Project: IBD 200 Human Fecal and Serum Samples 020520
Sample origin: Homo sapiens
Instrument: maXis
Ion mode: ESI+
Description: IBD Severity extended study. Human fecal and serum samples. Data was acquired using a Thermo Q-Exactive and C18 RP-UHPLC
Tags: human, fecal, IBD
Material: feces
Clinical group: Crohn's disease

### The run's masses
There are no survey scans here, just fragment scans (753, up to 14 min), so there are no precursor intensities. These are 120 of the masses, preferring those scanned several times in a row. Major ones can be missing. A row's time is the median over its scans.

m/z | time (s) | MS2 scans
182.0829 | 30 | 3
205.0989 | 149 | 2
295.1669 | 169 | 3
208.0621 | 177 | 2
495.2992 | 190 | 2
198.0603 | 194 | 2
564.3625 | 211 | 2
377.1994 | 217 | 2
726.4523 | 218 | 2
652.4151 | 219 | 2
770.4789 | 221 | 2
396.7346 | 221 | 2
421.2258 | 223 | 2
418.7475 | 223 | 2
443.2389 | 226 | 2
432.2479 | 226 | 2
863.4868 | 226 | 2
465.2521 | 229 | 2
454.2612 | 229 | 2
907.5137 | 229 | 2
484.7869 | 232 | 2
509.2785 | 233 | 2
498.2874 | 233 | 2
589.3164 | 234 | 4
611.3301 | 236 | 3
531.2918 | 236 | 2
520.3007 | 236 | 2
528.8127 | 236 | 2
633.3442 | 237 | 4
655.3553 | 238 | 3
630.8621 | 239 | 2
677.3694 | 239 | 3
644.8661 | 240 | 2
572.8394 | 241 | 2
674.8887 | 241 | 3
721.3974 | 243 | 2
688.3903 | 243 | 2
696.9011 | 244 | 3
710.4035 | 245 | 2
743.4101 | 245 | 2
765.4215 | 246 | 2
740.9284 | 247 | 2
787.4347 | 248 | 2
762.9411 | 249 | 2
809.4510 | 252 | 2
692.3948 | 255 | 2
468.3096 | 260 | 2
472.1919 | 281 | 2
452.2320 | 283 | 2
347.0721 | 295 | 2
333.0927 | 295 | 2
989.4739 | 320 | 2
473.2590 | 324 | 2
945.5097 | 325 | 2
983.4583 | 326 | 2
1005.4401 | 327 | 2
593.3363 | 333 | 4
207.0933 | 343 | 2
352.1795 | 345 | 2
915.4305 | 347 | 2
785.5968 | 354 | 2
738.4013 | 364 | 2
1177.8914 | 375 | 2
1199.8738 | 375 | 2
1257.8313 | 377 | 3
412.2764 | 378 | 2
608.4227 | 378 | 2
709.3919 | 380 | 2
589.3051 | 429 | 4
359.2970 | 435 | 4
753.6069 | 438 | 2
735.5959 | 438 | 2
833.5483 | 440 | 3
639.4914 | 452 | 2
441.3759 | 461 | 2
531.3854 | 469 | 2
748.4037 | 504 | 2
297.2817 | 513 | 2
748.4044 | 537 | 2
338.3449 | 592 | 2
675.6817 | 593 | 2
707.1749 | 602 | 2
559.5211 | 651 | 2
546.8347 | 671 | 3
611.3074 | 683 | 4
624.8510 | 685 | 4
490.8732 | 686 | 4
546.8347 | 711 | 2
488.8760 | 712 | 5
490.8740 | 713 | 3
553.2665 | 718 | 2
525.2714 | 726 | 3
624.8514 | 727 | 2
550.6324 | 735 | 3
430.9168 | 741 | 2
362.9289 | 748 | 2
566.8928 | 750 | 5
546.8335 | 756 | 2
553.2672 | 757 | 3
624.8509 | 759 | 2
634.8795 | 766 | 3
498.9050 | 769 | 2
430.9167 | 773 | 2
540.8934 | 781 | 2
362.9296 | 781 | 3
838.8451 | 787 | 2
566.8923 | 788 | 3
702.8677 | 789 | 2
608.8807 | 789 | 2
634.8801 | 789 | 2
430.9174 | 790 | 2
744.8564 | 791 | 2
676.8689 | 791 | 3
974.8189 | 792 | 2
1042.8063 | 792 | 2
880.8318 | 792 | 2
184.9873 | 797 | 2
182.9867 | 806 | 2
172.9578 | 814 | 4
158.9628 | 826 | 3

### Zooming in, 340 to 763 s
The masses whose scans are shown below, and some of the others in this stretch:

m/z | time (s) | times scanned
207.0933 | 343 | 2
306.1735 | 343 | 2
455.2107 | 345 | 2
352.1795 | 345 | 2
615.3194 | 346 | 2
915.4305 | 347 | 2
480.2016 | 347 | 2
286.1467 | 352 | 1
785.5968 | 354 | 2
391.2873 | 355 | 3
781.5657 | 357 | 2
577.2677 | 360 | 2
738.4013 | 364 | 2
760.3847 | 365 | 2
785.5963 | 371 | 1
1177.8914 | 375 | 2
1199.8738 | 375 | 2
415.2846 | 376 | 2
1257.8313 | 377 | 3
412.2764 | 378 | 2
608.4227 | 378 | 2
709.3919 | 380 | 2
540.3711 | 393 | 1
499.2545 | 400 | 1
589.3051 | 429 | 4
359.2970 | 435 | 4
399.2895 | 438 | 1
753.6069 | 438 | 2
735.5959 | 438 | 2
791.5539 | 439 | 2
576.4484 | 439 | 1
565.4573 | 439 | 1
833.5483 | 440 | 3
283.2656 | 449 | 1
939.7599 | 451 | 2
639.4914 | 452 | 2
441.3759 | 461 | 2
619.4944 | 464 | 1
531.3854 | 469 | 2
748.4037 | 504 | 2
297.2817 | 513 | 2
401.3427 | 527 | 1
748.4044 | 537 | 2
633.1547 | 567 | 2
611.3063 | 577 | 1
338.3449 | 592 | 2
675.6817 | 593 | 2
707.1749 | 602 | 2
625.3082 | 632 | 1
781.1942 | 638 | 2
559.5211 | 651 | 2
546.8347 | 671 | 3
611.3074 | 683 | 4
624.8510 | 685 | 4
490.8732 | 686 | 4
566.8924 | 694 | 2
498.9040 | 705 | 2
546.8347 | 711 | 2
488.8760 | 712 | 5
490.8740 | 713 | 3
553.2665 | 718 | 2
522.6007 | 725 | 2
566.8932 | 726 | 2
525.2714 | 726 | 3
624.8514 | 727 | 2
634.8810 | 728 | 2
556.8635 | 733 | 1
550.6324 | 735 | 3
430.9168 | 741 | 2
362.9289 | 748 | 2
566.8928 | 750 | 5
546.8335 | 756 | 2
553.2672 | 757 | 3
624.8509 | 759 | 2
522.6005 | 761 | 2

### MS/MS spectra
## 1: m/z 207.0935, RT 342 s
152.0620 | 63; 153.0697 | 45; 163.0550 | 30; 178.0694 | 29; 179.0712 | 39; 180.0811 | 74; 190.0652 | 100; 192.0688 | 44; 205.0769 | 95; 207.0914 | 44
The ion is C14H11N2+. Confidence 1.00.
Peak formulas, by exact mass:
152.0620: C12H8+•
153.0697: C12H9+
163.0550: C13H7+
180.0811: C13H10N+
190.0652: C14H8N+
192.0688: C13H8N2+•
207.0914: precursor

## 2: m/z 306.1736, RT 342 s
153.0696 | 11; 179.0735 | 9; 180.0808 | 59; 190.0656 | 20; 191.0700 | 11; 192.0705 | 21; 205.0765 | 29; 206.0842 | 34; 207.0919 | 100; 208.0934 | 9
Likely formula C18H19N5 ([M+H]+, ion C18H20N5+). Confidence 0.89.
Peak formulas, by exact mass:
153.0696: C12H9+
180.0808: C13H10N+
190.0656: C14H8N+
205.0765: C14H9N2+
206.0842: C14H10N2+•
207.0919: C14H11N2+

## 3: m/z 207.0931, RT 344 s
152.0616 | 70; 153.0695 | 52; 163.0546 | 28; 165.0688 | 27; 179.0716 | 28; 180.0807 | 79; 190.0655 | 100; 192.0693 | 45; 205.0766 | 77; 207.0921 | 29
Likely formula C14H10N2 ([M+H]+, ion C14H11N2+). Confidence 0.93.
Chance of each structure for C14H10N2 [M+H]+:
Phenanthrene-9,10-diimine, N=C1C(=N)c2ccccc2-c2ccccc21: 8%
C1=c2cccc3c2=C(NN1)c1ccccc1-3: 5%
phenanthrene-1,2-diimine, N=C1C=Cc2c(ccc3ccccc23)C1=N: 3%
something else: 84%
Peak formulas, by exact mass:
152.0616: C12H8+•
153.0695: C12H9+
163.0546: C13H7+
180.0807: C13H10N+
190.0655: C14H8N+
192.0693: C13H8N2+•
207.0921: precursor

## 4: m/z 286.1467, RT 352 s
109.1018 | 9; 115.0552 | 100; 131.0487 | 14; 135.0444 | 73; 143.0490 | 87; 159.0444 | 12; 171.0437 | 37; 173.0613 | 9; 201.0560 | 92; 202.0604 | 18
The ion is C17H20NO3+. Confidence 1.00. Class: Benzodioxoles.
Peak formulas, by exact mass:
109.1018: C8H13+
115.0552: C9H7+
131.0487: C9H7O+
135.0444: C8H7O2+
143.0490: C10H7O+
159.0444: C10H7O2+
171.0437: C11H7O2+
173.0613: C11H9O2+
201.0560: C12H9O3+

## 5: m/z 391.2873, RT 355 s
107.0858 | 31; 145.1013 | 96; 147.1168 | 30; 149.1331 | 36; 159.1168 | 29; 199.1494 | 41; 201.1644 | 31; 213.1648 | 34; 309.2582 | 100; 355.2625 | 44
Level 2: 12-Ketolithocholic acid | C24H38O4 | [M+H]+ | CC(CCC(=O)O)C1CCC2C3CCC4CC(O)CCC4(C)C3CC(=O)C12C.
Peak formulas, by exact mass:
107.0858: C8H11+
145.1013: C11H13+
147.1168: C11H15+
149.1331: C11H17+
159.1168: C12H15+
199.1494: C15H19+
201.1644: C15H21+
213.1648: C16H21+
309.2582: C23H33+
355.2625: C24H35O2+

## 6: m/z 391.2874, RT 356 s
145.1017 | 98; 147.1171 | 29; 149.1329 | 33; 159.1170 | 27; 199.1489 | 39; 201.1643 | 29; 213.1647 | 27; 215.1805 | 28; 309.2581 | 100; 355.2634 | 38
[M+H]+ of 12-Ketolithocholic acid (C24H38O4); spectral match. CC(CCC(=O)O)C1CCC2C3CCC4CC(O)CCC4(C)C3CC(=O)C12C.
Peak formulas, by exact mass:
145.1017: C11H13+
147.1171: C11H15+
149.1329: C11H17+
159.1170: C12H15+
199.1489: C15H19+
201.1643: C15H21+
213.1647: C16H21+
215.1805: C16H23+
309.2581: C23H33+
355.2634: C24H35O2+

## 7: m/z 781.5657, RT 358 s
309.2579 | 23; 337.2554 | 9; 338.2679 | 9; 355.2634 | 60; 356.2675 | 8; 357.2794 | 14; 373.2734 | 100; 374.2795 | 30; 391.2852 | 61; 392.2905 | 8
Appears at about the same time as scan 5, and the two masses fit one molecule, C24H38O4, as [M+H]+ there and [2M+H]+ here. The ion is then C48H77O8+.
Peak formulas, by exact mass:
309.2579: C23H33+
337.2554: C24H33O+
355.2634: C24H35O2+
357.2794: C24H37O2+
373.2734: C24H37O3+
391.2852: C24H39O4+

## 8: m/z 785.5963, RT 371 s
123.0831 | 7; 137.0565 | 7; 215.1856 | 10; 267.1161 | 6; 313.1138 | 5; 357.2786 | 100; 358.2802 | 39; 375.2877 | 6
The ion is C48H81O8+. Confidence 0.99.
Peak formulas, by exact mass:
267.1161: C21H15+
357.2786: C24H37O2+
375.2877: C24H39O3+

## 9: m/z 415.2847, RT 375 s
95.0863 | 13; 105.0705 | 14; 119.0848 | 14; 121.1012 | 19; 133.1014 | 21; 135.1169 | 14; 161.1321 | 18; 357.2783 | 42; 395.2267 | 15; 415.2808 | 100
The ion is C24H40NaO4+. Confidence 1.00. Class: Steroids and steroid derivatives.
Peak formulas, by exact mass:
95.0863: C7H11+
105.0705: C8H9+
119.0848: C9H11+
121.1012: C9H13+
133.1014: C10H13+
135.1169: C10H15+
161.1321: C12H17+
415.2808: precursor

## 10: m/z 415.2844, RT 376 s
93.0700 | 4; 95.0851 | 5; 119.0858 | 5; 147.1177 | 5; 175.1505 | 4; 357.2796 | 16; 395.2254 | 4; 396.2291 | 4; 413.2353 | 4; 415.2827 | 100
The ion is C24H40NaO4+. Confidence 1.00.
Peak formulas, by exact mass:
93.0700: C7H9+
95.0851: C7H11+
119.0858: C9H11+
147.1177: C11H15+
415.2827: precursor

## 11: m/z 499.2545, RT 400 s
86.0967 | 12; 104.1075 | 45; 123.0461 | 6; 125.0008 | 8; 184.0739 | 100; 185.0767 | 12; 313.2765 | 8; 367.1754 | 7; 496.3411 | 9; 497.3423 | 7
Small ions: 104.1075 C5H14NO+, 86.0967 C5H12N+. Often a marker: 104.1075 (choline); isomers are possible.

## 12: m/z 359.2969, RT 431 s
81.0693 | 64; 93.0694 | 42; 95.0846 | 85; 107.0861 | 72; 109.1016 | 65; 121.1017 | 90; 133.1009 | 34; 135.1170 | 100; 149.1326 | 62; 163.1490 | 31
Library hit: Lithocholic acid; C24H40O3; [M+H-H2O]+; CC(CCC(=O)O)C1CCC2C3CCC4CC(O)CCC4(C)C3CCC12C.
Peak formulas, by exact mass:
81.0693: C6H9+
93.0694: C7H9+
95.0846: C7H11+
107.0861: C8H11+
109.1016: C8H13+
121.1017: C9H13+
133.1009: C10H13+
135.1170: C10H15+
149.1326: C11H17+
163.1490: C12H19+

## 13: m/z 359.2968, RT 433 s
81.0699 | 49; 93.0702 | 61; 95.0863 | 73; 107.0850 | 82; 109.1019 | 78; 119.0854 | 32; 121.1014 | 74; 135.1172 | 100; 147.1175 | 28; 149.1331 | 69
[M+H-H2O]+ of Lithocholic acid (C24H40O3); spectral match. C12CCC(C(C)CCC(=O)O)C1(C)CCC1C2CCC2CC(O)CCC21C.
Peak formulas, by exact mass:
81.0699: C6H9+
93.0702: C7H9+
95.0863: C7H11+
107.0850: C8H11+
109.1019: C8H13+
119.0854: C9H11+
121.1014: C9H13+
135.1172: C10H15+
147.1175: C11H15+
149.1331: C11H17+

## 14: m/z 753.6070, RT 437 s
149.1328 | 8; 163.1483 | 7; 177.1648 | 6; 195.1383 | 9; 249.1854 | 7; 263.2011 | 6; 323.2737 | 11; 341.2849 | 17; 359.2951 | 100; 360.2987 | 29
Comes out with scan 12, and the two masses fit one molecule, C24H40O3, as [M+H-H2O]+ there and [2M+H]+ here. That would make the ion C48H81O6+.
Peak formulas, by exact mass:
149.1328: C11H17+
163.1483: C12H19+
177.1648: C13H21+
195.1383: C12H19O2+
249.1854: C16H25O2+
263.2011: C17H27O2+
323.2737: C24H35+
341.2849: C24H37O+
359.2951: C24H39O2+

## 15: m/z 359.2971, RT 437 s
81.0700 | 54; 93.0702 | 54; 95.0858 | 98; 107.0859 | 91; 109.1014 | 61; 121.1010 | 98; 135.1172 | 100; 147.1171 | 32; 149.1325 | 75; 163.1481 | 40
The ion is C24H39O2+. Possibly formed in the source. Confidence 1.00.
Peak formulas, by exact mass:
81.0700: C6H9+
93.0702: C7H9+
95.0858: C7H11+
107.0859: C8H11+
109.1014: C8H13+
121.1010: C9H13+
135.1172: C10H15+
147.1171: C11H15+
149.1325: C11H17+
163.1481: C12H19+

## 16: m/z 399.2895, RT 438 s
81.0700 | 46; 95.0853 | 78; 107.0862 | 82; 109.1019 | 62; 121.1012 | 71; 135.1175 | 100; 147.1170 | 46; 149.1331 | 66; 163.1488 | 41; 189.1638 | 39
Elutes with scan 12, and together they fit one molecule, C24H40O3, as [M+H-H2O]+ there and [M+Na]+ here. Formula C24H40O3, ion [M+Na]+. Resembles Lithocholic acid (C1CC2CC(O)CCC2(C)C2CCC3(C)C(C(C)CCC(=O)O)CCC3C12) but not peak for peak; possibly an isomer.
Peak formulas, by exact mass:
95.0853: C7H11+
107.0862: C8H11+
109.1019: C8H13+
121.1012: C9H13+
135.1175: C10H15+
147.1170: C11H15+
149.1331: C11H17+
163.1488: C12H19+
189.1638: C14H21+

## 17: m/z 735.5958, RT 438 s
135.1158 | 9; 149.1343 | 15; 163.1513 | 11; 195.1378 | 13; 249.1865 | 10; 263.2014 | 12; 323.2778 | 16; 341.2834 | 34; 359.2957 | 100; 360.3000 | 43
The ion is C48H79O5+. Another ion of the same compound would help confirm this. Confidence 0.95.
Peak formulas, by exact mass:
195.1378: C12H19O2+
249.1865: C16H25O2+
263.2014: C17H27O2+
341.2834: C24H37O+
359.2957: C24H39O2+

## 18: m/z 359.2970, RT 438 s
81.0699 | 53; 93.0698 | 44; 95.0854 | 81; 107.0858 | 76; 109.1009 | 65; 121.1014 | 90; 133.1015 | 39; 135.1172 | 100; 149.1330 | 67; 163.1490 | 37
The ion is C24H39O2+. Possibly formed in the source. Confidence 1.00.
Peak formulas, by exact mass:
81.0699: C6H9+
93.0698: C7H9+
95.0854: C7H11+
107.0858: C8H11+
109.1009: C8H13+
121.1014: C9H13+
133.1015: C10H13+
135.1172: C10H15+
149.1330: C11H17+
163.1490: C12H19+

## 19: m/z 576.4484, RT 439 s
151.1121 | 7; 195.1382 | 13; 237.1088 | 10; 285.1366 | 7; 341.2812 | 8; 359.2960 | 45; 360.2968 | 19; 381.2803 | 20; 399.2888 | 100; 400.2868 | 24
Unknown.

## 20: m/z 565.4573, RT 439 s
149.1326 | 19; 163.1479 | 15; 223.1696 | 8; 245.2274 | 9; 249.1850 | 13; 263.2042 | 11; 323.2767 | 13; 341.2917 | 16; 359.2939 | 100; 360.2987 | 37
Small ions: 149.1326 C11H17+.

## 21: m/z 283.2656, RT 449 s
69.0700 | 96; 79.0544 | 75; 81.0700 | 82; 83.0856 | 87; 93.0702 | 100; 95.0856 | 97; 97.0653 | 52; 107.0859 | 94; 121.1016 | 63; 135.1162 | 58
The ion is C18H35O2+. Confidence 1.00.
Peak formulas, by exact mass:
69.0700: C5H9+
79.0544: C6H7+
81.0700: C6H9+
83.0856: C6H11+
93.0702: C7H9+
95.0856: C7H11+
97.0653: C6H9O+
107.0859: C8H11+
121.1016: C9H13+
135.1162: C10H15+

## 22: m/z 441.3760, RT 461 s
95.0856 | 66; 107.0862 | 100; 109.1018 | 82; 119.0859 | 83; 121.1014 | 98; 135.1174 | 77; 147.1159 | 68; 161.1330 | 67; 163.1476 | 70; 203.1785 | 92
The ion is C30H49O2+. Confidence 1.00. Class: Prenol lipids.
Peak formulas, by exact mass:
95.0856: C7H11+
107.0862: C8H11+
109.1018: C8H13+
119.0859: C9H11+
121.1014: C9H13+
135.1174: C10H15+
161.1330: C12H17+
163.1476: C12H19+
203.1785: C15H23+

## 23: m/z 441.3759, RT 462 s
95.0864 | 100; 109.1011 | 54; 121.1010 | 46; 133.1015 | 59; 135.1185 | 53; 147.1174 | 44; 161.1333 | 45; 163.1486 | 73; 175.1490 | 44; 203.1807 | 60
The ion is C30H49O2+. Confidence 1.00.
Peak formulas, by exact mass:
95.0864: C7H11+
109.1011: C8H13+
121.1010: C9H13+
133.1015: C10H13+
147.1174: C11H15+
161.1333: C12H17+
163.1486: C12H19+
175.1490: C13H19+
203.1807: C15H23+

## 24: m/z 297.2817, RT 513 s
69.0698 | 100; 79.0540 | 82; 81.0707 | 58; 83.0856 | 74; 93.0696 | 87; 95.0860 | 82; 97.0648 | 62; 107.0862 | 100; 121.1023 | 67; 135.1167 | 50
The ion is C19H37O2+. Confidence 1.00.
Peak formulas, by exact mass:
69.0698: C5H9+
79.0540: C6H7+
81.0707: C6H9+
83.0856: C6H11+
93.0696: C7H9+
95.0860: C7H11+
97.0648: C6H9O+
107.0862: C8H11+
121.1023: C9H13+
135.1167: C10H15+

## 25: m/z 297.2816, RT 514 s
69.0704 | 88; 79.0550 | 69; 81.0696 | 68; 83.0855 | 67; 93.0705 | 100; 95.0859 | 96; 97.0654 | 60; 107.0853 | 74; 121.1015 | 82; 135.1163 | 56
The ion is C19H37O2+. Confidence 1.00.
Peak formulas, by exact mass:
69.0704: C5H9+
79.0550: C6H7+
81.0696: C6H9+
83.0855: C6H11+
93.0705: C7H9+
95.0859: C7H11+
97.0654: C6H9O+
107.0853: C8H11+
121.1015: C9H13+
135.1163: C10H15+

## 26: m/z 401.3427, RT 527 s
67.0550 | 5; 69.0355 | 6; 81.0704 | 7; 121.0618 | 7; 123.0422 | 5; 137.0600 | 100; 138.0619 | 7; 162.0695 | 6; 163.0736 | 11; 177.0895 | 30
Likely formula C27H44O2 ([M+H]+, ion C27H45O2+). A better scan would help confirm this. Confidence 0.70.
Chance of each structure for C27H44O2 [M+H]+:
CC(C)=CCCC(C)CCCC(C)CCCC1(C)CCc2cc(O)cc(C)c2O1: 11%
CC(=CCCC1(C)CCc2cc(O)cc(C)c2O1)CCCC(C)CCCC(C)C: 4%
CC(=CCCC(C)CCCC1(C)CCc2cc(O)cc(C)c2O1)CCCC(C)C: 4%
something else: 81%
Peak formulas, by exact mass:
67.0550: C5H7+
81.0704: C6H9+
137.0600: C8H9O2+

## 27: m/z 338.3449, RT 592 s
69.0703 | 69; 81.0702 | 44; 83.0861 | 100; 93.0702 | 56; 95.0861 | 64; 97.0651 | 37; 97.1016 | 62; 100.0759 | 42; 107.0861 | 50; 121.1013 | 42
The ion is C22H44NO+. Confidence 1.00.
Peak formulas, by exact mass:
69.0703: C5H9+
81.0702: C6H9+
83.0861: C6H11+
93.0702: C7H9+
95.0861: C7H11+
97.0651: C6H9O+
97.1016: C7H13+
100.0759: C5H10NO+
107.0861: C8H11+
121.1013: C9H13+

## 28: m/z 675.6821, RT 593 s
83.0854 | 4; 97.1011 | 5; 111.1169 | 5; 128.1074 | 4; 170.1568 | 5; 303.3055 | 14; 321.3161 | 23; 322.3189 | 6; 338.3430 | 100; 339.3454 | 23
The ion is C44H87N2O2+. Confidence 1.00.
Peak formulas, by exact mass:
97.1011: C7H13+
111.1169: C8H15+
128.1074: C7H14NO+
303.3055: C22H39+
321.3161: C22H41O+
338.3430: C22H44NO+

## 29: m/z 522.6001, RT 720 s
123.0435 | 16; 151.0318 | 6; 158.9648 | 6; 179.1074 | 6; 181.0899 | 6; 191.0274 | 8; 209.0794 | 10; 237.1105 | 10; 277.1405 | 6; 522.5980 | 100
Ion formula probably C36H76N+.

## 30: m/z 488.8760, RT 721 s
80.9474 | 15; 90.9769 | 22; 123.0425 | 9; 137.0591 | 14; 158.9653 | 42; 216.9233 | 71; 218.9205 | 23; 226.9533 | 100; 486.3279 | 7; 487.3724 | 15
Reads as inorganic or metal-containing ion. Confidence 0.80.

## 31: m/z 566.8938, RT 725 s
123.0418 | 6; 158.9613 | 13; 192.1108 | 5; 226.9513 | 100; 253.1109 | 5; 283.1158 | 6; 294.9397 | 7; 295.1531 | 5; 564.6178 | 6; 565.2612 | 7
Reads as inorganic or metal-containing ion. A better scan would help confirm this. Confidence 0.74.

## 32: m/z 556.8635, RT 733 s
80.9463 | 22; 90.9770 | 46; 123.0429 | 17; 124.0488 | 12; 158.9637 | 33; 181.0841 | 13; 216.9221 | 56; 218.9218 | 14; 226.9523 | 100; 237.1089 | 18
Reads as inorganic or metal-containing ion. Confidence 0.80.

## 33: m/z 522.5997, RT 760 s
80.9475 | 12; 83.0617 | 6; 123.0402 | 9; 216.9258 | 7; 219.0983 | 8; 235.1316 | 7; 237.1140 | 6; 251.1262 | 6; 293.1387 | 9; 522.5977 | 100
Ion formula probably C36H76N+.

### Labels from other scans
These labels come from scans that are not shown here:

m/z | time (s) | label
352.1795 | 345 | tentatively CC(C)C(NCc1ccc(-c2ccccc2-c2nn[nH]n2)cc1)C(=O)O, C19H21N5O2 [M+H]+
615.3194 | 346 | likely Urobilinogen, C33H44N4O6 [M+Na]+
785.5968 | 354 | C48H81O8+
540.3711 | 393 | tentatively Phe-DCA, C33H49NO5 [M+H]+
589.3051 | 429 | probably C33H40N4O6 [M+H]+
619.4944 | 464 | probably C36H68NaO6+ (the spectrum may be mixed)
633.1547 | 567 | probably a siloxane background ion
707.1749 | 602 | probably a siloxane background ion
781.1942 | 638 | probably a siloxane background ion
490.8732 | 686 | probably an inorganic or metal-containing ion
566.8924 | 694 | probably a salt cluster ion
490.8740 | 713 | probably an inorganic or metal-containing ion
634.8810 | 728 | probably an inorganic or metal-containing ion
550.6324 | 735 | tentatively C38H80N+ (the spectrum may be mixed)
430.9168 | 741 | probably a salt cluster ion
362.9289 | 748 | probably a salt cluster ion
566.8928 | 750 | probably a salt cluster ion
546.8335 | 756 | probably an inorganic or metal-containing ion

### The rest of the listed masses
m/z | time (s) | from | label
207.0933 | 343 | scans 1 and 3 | probably C14H10N2 [M+H]+
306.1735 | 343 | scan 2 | probably C18H19N5 [M+H]+
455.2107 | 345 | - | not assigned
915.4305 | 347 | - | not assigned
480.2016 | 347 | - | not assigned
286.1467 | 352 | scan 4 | C17H20NO3+
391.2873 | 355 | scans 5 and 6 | putatively 12-Ketolithocholic acid, C24H38O4 [M+H]+
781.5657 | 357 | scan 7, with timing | probably [2M+H]+ of the molecule that gives 391.2873 (putatively 12-Ketolithocholic acid)
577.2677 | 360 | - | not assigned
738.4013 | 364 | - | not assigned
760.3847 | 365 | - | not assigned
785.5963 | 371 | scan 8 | C48H81O8+
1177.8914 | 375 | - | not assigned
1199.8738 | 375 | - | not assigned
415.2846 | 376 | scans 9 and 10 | C24H40NaO4+
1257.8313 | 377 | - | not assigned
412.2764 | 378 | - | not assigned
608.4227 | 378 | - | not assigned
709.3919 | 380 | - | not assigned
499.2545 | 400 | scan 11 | not assigned
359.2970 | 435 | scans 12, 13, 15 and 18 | putatively Lithocholic acid, C24H40O3 [M+H-H2O]+
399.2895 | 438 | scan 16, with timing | probably [M+Na]+ of the molecule that gives 359.2970 (putatively Lithocholic acid)
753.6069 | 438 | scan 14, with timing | probably [2M+H]+ of the molecule that gives 359.2970 (putatively Lithocholic acid)
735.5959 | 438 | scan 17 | probably C48H79O5+
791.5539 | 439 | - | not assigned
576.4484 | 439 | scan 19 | not assigned
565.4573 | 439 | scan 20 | not assigned
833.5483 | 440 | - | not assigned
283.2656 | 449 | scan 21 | C18H35O2+
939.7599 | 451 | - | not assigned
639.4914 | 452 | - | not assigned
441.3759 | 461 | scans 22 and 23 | C30H49O2+
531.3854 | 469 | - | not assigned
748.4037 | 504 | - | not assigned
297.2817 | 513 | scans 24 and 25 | C19H37O2+
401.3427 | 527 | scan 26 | probably C27H44O2 [M+H]+
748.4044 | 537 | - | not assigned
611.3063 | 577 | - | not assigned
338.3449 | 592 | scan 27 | C22H44NO+
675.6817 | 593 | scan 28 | C44H87N2O2+
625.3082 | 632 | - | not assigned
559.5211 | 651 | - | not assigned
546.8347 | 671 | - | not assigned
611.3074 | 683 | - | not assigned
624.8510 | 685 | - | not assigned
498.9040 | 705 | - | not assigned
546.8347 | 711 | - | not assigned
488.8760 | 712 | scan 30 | probably an inorganic or metal-containing ion
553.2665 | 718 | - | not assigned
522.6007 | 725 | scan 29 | tentatively C36H76N+
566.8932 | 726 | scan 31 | probably an inorganic or metal-containing ion
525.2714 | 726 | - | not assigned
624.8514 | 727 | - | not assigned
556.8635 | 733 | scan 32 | probably an inorganic or metal-containing ion
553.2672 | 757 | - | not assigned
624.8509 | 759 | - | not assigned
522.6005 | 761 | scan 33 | tentatively C36H76N+

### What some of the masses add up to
- At 355 s, 2 masses probably come from one molecule, putatively 12-Ketolithocholic acid (C24H38O4): 391.2873 [M+H]+ and 781.5657 [2M+H]+.
- At 435 s, 3 masses probably come from one molecule, putatively Lithocholic acid (C24H40O3): 359.2970 [M+H-H2O]+, 399.2895 [M+Na]+ and 753.6069 [2M+H]+.